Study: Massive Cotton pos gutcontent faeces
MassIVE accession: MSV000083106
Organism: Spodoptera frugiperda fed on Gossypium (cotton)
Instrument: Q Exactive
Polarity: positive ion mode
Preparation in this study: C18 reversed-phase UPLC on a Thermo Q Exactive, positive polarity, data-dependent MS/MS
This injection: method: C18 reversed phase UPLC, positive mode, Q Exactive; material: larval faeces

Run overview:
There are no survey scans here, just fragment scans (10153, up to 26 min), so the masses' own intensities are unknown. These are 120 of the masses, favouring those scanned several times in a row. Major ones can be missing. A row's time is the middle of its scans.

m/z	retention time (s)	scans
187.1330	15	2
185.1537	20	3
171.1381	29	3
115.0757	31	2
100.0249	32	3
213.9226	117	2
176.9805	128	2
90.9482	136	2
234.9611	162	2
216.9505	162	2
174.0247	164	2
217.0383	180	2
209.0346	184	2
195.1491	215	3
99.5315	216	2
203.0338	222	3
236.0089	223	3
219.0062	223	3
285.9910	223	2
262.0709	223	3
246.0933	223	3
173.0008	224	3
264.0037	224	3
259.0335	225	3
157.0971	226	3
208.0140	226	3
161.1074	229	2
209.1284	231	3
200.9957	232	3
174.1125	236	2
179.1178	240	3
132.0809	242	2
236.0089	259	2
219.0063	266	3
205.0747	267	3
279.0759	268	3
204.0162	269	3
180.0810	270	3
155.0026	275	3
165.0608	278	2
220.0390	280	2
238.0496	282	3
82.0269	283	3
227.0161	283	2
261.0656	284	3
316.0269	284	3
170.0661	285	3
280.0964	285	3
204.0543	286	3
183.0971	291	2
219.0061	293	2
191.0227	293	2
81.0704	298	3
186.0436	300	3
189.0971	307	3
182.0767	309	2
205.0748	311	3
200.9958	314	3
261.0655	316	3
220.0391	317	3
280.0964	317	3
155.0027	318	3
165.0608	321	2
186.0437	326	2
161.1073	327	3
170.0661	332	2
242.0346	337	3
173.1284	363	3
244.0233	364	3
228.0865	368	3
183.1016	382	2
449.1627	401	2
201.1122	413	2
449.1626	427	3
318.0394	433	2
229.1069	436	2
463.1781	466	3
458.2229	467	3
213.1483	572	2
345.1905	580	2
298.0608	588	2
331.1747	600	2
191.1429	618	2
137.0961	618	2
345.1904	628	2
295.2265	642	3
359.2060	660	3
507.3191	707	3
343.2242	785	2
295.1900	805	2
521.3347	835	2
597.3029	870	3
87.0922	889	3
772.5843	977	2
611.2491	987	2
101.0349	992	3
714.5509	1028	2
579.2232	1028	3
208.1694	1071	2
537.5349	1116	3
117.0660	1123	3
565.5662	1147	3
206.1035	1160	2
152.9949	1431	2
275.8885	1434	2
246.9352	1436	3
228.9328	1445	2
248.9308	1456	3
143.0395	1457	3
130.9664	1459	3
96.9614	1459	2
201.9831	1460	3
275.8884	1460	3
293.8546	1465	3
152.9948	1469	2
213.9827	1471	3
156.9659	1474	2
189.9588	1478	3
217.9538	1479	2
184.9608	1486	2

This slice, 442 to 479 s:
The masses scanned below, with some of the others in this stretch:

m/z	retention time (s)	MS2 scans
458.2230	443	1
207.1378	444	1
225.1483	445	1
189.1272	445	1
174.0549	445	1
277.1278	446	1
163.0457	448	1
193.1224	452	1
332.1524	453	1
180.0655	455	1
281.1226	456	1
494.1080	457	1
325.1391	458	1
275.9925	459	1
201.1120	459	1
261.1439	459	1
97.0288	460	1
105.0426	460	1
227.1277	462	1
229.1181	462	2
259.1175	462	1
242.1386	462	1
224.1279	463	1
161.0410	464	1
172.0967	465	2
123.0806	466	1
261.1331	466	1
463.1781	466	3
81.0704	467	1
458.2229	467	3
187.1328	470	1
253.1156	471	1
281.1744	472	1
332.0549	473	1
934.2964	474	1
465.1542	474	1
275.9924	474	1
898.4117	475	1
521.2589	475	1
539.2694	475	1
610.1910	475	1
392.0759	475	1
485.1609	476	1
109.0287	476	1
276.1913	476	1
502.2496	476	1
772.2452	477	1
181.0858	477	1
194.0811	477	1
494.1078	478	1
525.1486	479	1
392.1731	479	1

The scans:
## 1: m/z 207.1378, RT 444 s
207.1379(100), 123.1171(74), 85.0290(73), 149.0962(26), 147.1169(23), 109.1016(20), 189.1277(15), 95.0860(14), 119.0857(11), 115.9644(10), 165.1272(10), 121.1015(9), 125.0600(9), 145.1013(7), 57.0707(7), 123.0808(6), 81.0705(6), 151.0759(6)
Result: Composition C13H19O2+; not identified further.
Annotated peaks:
  m/z 57.0707 C4H9+
  m/z 81.0705 C6H9+
  m/z 85.0290 C4H5O2+
  m/z 95.0860 C7H11+
  m/z 109.1016 C8H13+
  m/z 119.0857 C9H11+
  m/z 121.1015 C9H13+
  m/z 123.0808 C8H11O+
  m/z 123.1171 C9H15+
  m/z 125.0600 C7H9O2+
  m/z 145.1013 C11H13+
  m/z 147.1169 C11H15+
  m/z 149.0962 C10H13O+
  m/z 151.0759 C9H11O2+
  m/z 165.1272 C11H17O+
  m/z 189.1277 C13H17O+
  m/z 207.1379 C13H19O2+ precursor

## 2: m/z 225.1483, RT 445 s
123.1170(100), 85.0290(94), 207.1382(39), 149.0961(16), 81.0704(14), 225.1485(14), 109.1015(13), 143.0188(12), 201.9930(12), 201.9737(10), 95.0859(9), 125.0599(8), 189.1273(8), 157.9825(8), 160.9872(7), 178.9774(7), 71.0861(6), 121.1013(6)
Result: Composition C13H21O3+; not identified further.
Annotated peaks:
  m/z 71.0861 C5H11+
  m/z 81.0704 C6H9+
  m/z 85.0290 C4H5O2+
  m/z 95.0859 C7H11+
  m/z 109.1015 C8H13+
  m/z 121.1013 C9H13+
  m/z 123.1170 C9H15+
  m/z 125.0599 C7H9O2+
  m/z 149.0961 C10H13O+
  m/z 189.1273 C13H17O+
  m/z 207.1382 C13H19O2+
  m/z 225.1485 C13H21O3+ precursor

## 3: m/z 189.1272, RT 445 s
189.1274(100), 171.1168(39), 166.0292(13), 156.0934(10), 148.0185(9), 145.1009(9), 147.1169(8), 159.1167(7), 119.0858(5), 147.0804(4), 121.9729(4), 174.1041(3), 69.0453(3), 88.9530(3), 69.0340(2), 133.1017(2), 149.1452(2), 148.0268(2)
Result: Composition C13H17O+; not identified further.
Annotated peaks:
  m/z 69.0340 C4H5O+
  m/z 119.0858 C9H11+
  m/z 133.1017 C10H13+
  m/z 145.1009 C11H13+
  m/z 147.0804 C10H11O+
  m/z 147.1169 C11H15+
  m/z 156.0934 C12H12+•
  m/z 159.1167 C12H15+
  m/z 171.1168 C13H15+
  m/z 189.1274 C13H17O+ precursor

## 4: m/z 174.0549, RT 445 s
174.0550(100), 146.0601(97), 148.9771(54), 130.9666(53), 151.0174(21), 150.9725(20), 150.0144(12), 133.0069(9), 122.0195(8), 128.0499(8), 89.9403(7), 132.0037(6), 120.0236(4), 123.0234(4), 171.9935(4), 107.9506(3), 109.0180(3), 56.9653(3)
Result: Composition C10H8NO2+; not identified further.

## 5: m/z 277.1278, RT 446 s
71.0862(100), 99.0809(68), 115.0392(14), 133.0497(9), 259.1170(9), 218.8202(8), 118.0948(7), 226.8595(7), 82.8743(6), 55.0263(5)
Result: Composition C12H21O7+; not identified further.
Annotated peaks:
  m/z 71.0862 C5H11+
  m/z 99.0809 C6H11O+
  m/z 115.0392 C5H7O3+
  m/z 133.0497 C5H9O4+

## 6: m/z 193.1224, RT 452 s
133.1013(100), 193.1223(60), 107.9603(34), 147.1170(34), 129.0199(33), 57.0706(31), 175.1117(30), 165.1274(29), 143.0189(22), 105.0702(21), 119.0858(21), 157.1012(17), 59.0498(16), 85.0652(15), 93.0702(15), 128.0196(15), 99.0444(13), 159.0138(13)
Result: Composition C12H17O2+; not identified further.
Structure candidates for C12H16O2 [M+H]+, most likely first:
  19% 6,9-bis(ethenyl)-1-oxaspiro[4.4]nonan-2-one, C=CC1CCC(C=C)C12CCC(=O)O2
  7% 7-methyl-9-oxatricyclo[6.3.1.01,5]dodec-7-en-10-one, CC1=C2CC3(CCCC3C1)CC(=O)O2
  74% not listed
Annotated peaks:
  m/z 57.0706 C4H9+
  m/z 59.0498 C3H7O+
  m/z 85.0652 C5H9O+
  m/z 93.0702 C7H9+
  m/z 99.0444 C5H7O2+
  m/z 105.0702 C8H9+
  m/z 119.0858 C9H11+
  m/z 133.1013 C10H13+
  m/z 147.1170 C11H15+
  m/z 157.1012 C12H13+
  m/z 165.1274 C11H17O+
  m/z 175.1117 C12H15O+
  m/z 193.1223 C12H17O2+ precursor

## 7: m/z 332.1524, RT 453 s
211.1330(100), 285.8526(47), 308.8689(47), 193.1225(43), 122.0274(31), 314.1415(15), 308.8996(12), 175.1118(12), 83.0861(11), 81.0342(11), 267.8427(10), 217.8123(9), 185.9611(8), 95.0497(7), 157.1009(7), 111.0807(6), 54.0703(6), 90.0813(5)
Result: C15H26NO5S+; most likely C15H25NO5S as [M+H]+. No structure assigned.
Annotated peaks:
  m/z 81.0342 C5H5O+
  m/z 83.0861 C6H11+
  m/z 95.0497 C6H7O+
  m/z 111.0807 C7H11O+
  m/z 122.0274 C3H8NO2S+
  m/z 157.1009 C12H13+
  m/z 175.1118 C12H15O+
  m/z 193.1225 C12H17O2+
  m/z 211.1330 C12H19O3+

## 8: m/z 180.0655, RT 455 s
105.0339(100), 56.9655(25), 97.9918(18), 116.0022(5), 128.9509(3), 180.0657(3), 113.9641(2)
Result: Composition C9H10NO3+; not identified further.
Annotated peaks:
  m/z 105.0339 C7H5O+
  m/z 180.0657 C9H10NO3+ precursor

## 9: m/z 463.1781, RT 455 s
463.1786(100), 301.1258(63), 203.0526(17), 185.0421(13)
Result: C18H32NaO12+; most likely C18H32O12 as [M+Na]+. No structure assigned.
Annotated peaks:
  m/z 185.0421 C6H10NaO5+
  m/z 203.0526 C6H12NaO6+
  m/z 301.1258 C12H22NaO7+
  m/z 463.1786 C18H32NaO12+ precursor

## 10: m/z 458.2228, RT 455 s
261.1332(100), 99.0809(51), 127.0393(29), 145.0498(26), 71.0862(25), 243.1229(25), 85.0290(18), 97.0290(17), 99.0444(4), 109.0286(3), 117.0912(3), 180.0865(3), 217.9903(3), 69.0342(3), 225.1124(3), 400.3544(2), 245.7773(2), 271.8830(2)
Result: Comes out with scan 9, and the two masses fit one molecule, C18H32O12, as [M+Na]+ there and [M+NH4]+ here. That would make the ion C18H36NO12+.
Annotated peaks:
  m/z 69.0342 C4H5O+
  m/z 71.0862 C5H11+
  m/z 85.0290 C4H5O2+
  m/z 97.0290 C5H5O2+
  m/z 99.0444 C5H7O2+
  m/z 99.0809 C6H11O+
  m/z 109.0286 C6H5O2+
  m/z 117.0912 C6H13O2+
  m/z 127.0393 C6H7O3+
  m/z 145.0498 C6H9O4+
  m/z 225.1124 C12H17O4+
  m/z 243.1229 C12H19O5+
  m/z 261.1332 C12H21O6+

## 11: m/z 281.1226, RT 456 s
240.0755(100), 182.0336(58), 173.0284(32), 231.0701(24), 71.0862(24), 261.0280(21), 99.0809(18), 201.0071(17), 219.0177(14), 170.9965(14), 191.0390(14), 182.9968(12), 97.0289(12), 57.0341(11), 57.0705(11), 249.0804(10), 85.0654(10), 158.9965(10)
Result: Fragments with one fitting formula: 99.0809 C6H11O+, 97.0289 C5H5O2+, 85.0654 C5H9O+, 71.0862 C5H11+, 57.0705 C4H9+, 57.0341 C3H5O+.

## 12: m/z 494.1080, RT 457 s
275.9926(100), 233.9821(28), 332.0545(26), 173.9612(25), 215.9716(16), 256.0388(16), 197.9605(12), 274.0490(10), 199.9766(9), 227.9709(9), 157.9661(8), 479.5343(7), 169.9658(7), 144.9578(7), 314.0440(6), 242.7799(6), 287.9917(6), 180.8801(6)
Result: Likely iron adduct ion: FeC18H30O12+.

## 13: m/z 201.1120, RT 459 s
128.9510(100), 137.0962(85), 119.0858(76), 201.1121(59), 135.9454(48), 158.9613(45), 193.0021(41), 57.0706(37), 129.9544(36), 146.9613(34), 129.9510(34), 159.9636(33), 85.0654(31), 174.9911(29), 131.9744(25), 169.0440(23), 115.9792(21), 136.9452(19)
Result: C10H17O4+; most likely C10H16O4 as [M+H]+. No structure assigned. Some main peaks are unassigned, so the spectrum may be mixed.

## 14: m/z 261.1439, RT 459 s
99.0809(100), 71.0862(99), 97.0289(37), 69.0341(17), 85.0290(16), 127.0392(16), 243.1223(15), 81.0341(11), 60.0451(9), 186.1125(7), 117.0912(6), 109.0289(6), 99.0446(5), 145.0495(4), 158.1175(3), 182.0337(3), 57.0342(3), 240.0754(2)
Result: C11H21N2O5+; most likely C11H20N2O5 as [M+H]+. No structure assigned. Class: Carboxylic acids and derivatives.
Annotated peaks:
  m/z 60.0451 C2H6NO+
  m/z 69.0341 C4H5O+
  m/z 71.0862 C5H11+
  m/z 81.0341 C5H5O+
  m/z 85.0290 C4H5O2+
  m/z 97.0289 C5H5O2+
  m/z 99.0446 C5H7O2+
  m/z 99.0809 C6H11O+
  m/z 109.0289 C6H5O2+
  m/z 117.0912 C6H13O2+
  m/z 127.0392 C6H7O3+
  m/z 186.1125 C9H16NO3+

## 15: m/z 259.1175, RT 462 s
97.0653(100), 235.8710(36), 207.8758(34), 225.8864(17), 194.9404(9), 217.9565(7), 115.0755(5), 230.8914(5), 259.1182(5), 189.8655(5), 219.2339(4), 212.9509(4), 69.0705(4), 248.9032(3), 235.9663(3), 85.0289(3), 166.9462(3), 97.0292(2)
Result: C12H19O6+; most likely C12H18O6 as [M+H]+. No structure assigned.
Annotated peaks:
  m/z 97.0653 C6H9O+
  m/z 115.0755 C6H11O2+
  m/z 259.1182 C12H19O6+ precursor

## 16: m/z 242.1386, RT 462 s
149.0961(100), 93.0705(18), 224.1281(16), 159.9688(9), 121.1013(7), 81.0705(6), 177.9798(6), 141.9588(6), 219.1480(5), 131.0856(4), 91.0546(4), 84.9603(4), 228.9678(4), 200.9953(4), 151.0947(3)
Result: Composition C12H20NO4+; not identified further. Class: Carboxylic acids and derivatives.
Annotated peaks:
  m/z 81.0705 C6H9+
  m/z 91.0546 C7H7+
  m/z 93.0705 C7H9+
  m/z 121.1013 C9H13+
  m/z 131.0856 C10H11+
  m/z 149.0961 C10H13O+
  m/z 224.1281 C12H18NO3+

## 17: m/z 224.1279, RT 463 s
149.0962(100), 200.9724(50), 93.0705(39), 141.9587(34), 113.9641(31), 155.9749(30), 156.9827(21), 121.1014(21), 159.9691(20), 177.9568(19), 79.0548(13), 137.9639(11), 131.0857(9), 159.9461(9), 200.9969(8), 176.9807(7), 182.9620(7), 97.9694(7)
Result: Composition C12H18NO3+; not identified further. Some main peaks are unassigned, so the spectrum may be mixed.

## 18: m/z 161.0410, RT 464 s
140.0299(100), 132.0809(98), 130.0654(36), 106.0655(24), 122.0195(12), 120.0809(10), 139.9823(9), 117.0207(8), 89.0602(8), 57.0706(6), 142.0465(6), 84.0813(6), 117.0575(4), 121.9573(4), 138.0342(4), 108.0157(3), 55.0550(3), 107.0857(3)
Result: Fragments with one fitting formula: 89.0602 C4H9O2+.

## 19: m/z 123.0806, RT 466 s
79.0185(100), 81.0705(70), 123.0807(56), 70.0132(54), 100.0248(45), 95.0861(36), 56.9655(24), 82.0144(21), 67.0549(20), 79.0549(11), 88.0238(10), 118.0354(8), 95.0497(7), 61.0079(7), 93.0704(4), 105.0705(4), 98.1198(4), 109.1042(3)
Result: C8H11O+; most likely C8H10O as [M+H]+. No structure assigned.
Structure candidates for C8H10O [M+H]+, most likely first:
  13% 4-Ethylphenol, CCc1ccc(O)cc1
  5% 1-Phenylethanol, CC(O)c1ccccc1
  4% 2-Methylbenzyl alcohol, Cc1ccccc1CO
  3% 2,6-Xylenol, Cc1cccc(C)c1O
  75% not listed
Annotated peaks:
  m/z 67.0549 C5H7+
  m/z 79.0185 C5H3O+
  m/z 79.0549 C6H7+
  m/z 81.0705 C6H9+
  m/z 93.0704 C7H9+
  m/z 95.0497 C6H7O+
  m/z 95.0861 C7H11+
  m/z 123.0807 C8H11O+ precursor

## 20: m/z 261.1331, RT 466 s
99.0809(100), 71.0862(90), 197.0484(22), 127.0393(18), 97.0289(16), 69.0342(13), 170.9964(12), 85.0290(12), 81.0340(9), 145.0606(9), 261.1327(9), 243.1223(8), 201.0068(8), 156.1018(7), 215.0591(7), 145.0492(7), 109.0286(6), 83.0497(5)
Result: Composition C12H21O6+; not identified further.
Annotated peaks:
  m/z 69.0342 C4H5O+
  m/z 71.0862 C5H11+
  m/z 81.0340 C5H5O+
  m/z 83.0497 C5H7O+
  m/z 85.0290 C4H5O2+
  m/z 97.0289 C5H5O2+
  m/z 99.0809 C6H11O+
  m/z 109.0286 C6H5O2+
  m/z 127.0393 C6H7O3+
  m/z 145.0492 C6H9O4+
  m/z 261.1327 C12H21O6+ precursor

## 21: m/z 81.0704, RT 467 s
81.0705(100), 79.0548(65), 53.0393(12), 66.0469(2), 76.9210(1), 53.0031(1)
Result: Mass differences fit C2H4 to 53.0393. Fragments with one fitting formula: 79.0548 C6H7+, 53.0393 C4H5+.

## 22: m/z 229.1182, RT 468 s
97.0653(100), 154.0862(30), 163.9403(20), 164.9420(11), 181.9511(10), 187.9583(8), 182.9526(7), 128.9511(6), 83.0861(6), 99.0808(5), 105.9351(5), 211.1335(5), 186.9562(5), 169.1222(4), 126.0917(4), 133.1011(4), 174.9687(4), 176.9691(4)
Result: Ion formula probably C10H17N2O4+.
Annotated peaks:
  m/z 83.0861 C6H11+
  m/z 97.0653 C6H9O+
  m/z 99.0808 C6H11O+
  m/z 126.0917 C7H12NO+
  m/z 154.0862 C8H12NO2+

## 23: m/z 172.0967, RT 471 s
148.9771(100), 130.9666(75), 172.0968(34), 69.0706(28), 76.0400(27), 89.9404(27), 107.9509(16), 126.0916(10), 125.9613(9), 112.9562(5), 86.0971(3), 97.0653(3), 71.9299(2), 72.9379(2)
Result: Ion formula probably C8H14NO3+. Possibly formed in the source. Some main peaks are unassigned, so the spectrum may be mixed.

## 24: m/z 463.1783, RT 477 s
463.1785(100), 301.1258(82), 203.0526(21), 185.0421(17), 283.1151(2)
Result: C18H32NaO12+; most likely C18H32O12 as [M+Na]+. No structure assigned.
Annotated peaks:
  m/z 185.0421 C6H10NaO5+
  m/z 203.0526 C6H12NaO6+
  m/z 301.1258 C12H22NaO7+
  m/z 463.1785 C18H32NaO12+ precursor

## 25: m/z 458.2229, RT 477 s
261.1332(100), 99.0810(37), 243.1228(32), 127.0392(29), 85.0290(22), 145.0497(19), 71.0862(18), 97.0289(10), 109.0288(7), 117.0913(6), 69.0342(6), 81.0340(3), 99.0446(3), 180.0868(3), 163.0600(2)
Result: This mass peaks at the same time as that of scan 9, and the two masses fit one molecule, C18H32O12, as [M+Na]+ there and [M+NH4]+ here. The ion is then C18H36NO12+.
Annotated peaks:
  m/z 69.0342 C4H5O+
  m/z 71.0862 C5H11+
  m/z 81.0340 C5H5O+
  m/z 85.0290 C4H5O2+
  m/z 97.0289 C5H5O2+
  m/z 99.0446 C5H7O2+
  m/z 99.0810 C6H11O+
  m/z 109.0288 C6H5O2+
  m/z 117.0913 C6H13O2+
  m/z 127.0392 C6H7O3+
  m/z 145.0497 C6H9O4+
  m/z 243.1228 C12H19O5+
  m/z 261.1332 C12H21O6+

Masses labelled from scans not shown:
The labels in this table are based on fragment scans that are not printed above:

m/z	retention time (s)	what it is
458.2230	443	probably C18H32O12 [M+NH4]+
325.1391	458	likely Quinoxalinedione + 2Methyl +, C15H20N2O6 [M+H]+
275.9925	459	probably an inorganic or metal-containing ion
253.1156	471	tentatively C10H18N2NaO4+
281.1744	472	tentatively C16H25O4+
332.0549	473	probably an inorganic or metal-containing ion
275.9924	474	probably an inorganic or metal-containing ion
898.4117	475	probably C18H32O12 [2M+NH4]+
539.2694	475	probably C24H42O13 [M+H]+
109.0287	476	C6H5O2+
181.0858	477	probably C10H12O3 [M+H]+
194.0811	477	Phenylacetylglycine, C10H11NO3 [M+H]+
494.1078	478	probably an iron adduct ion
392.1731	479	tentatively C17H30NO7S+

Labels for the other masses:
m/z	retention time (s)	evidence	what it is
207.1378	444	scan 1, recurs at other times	C13H19O2+ (perhaps background, or a peak's tail)
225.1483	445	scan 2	C13H21O3+
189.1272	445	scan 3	C13H17O+
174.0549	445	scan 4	probably C10H8NO2+
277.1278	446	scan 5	C12H21O7+
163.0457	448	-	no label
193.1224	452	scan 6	C12H17O2+
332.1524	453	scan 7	probably C15H25NO5S [M+H]+
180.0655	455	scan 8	C9H10NO3+
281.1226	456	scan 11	no label
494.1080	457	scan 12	probably an iron adduct ion
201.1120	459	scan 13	probably C10H16O4 [M+H]+ (the spectrum may be mixed)
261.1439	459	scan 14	probably C11H20N2O5 [M+H]+
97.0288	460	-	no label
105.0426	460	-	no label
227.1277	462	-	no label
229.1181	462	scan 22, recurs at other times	tentatively C10H17N2O4+ (perhaps background, or a peak's tail)
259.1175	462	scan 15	probably C12H18O6 [M+H]+
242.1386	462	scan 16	C12H20NO4+
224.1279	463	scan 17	probably C12H18NO3+ (the spectrum may be mixed)
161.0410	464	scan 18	no label
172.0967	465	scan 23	tentatively C8H14NO3+ (the spectrum may be mixed)
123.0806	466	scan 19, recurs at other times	probably C8H10O [M+H]+ (perhaps background, or a peak's tail)
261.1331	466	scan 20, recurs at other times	C12H21O6+ (perhaps background, or a peak's tail)
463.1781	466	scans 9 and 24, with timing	probably [M+Na]+ of the molecule that gives 458.2229 (C18H32O12)
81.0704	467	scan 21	no label
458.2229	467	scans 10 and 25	probably C18H32O12 [M+NH4]+
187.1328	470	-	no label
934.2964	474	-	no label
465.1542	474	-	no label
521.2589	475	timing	probably [M+H-H2O]+ of the molecule that gives 539.2694 (C24H42O13)
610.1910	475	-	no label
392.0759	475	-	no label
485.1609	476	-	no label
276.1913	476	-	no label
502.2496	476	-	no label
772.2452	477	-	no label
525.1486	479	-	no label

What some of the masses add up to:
- At 467 s, 2 masses probably come from one molecule, C18H32O12: 458.2229 [M+NH4]+ and 463.1781 [M+Na]+.
- At 475 s, 2 masses probably come from one molecule, C24H42O13: 539.2694 [M+H]+ and 521.2589 [M+H-H2O]+.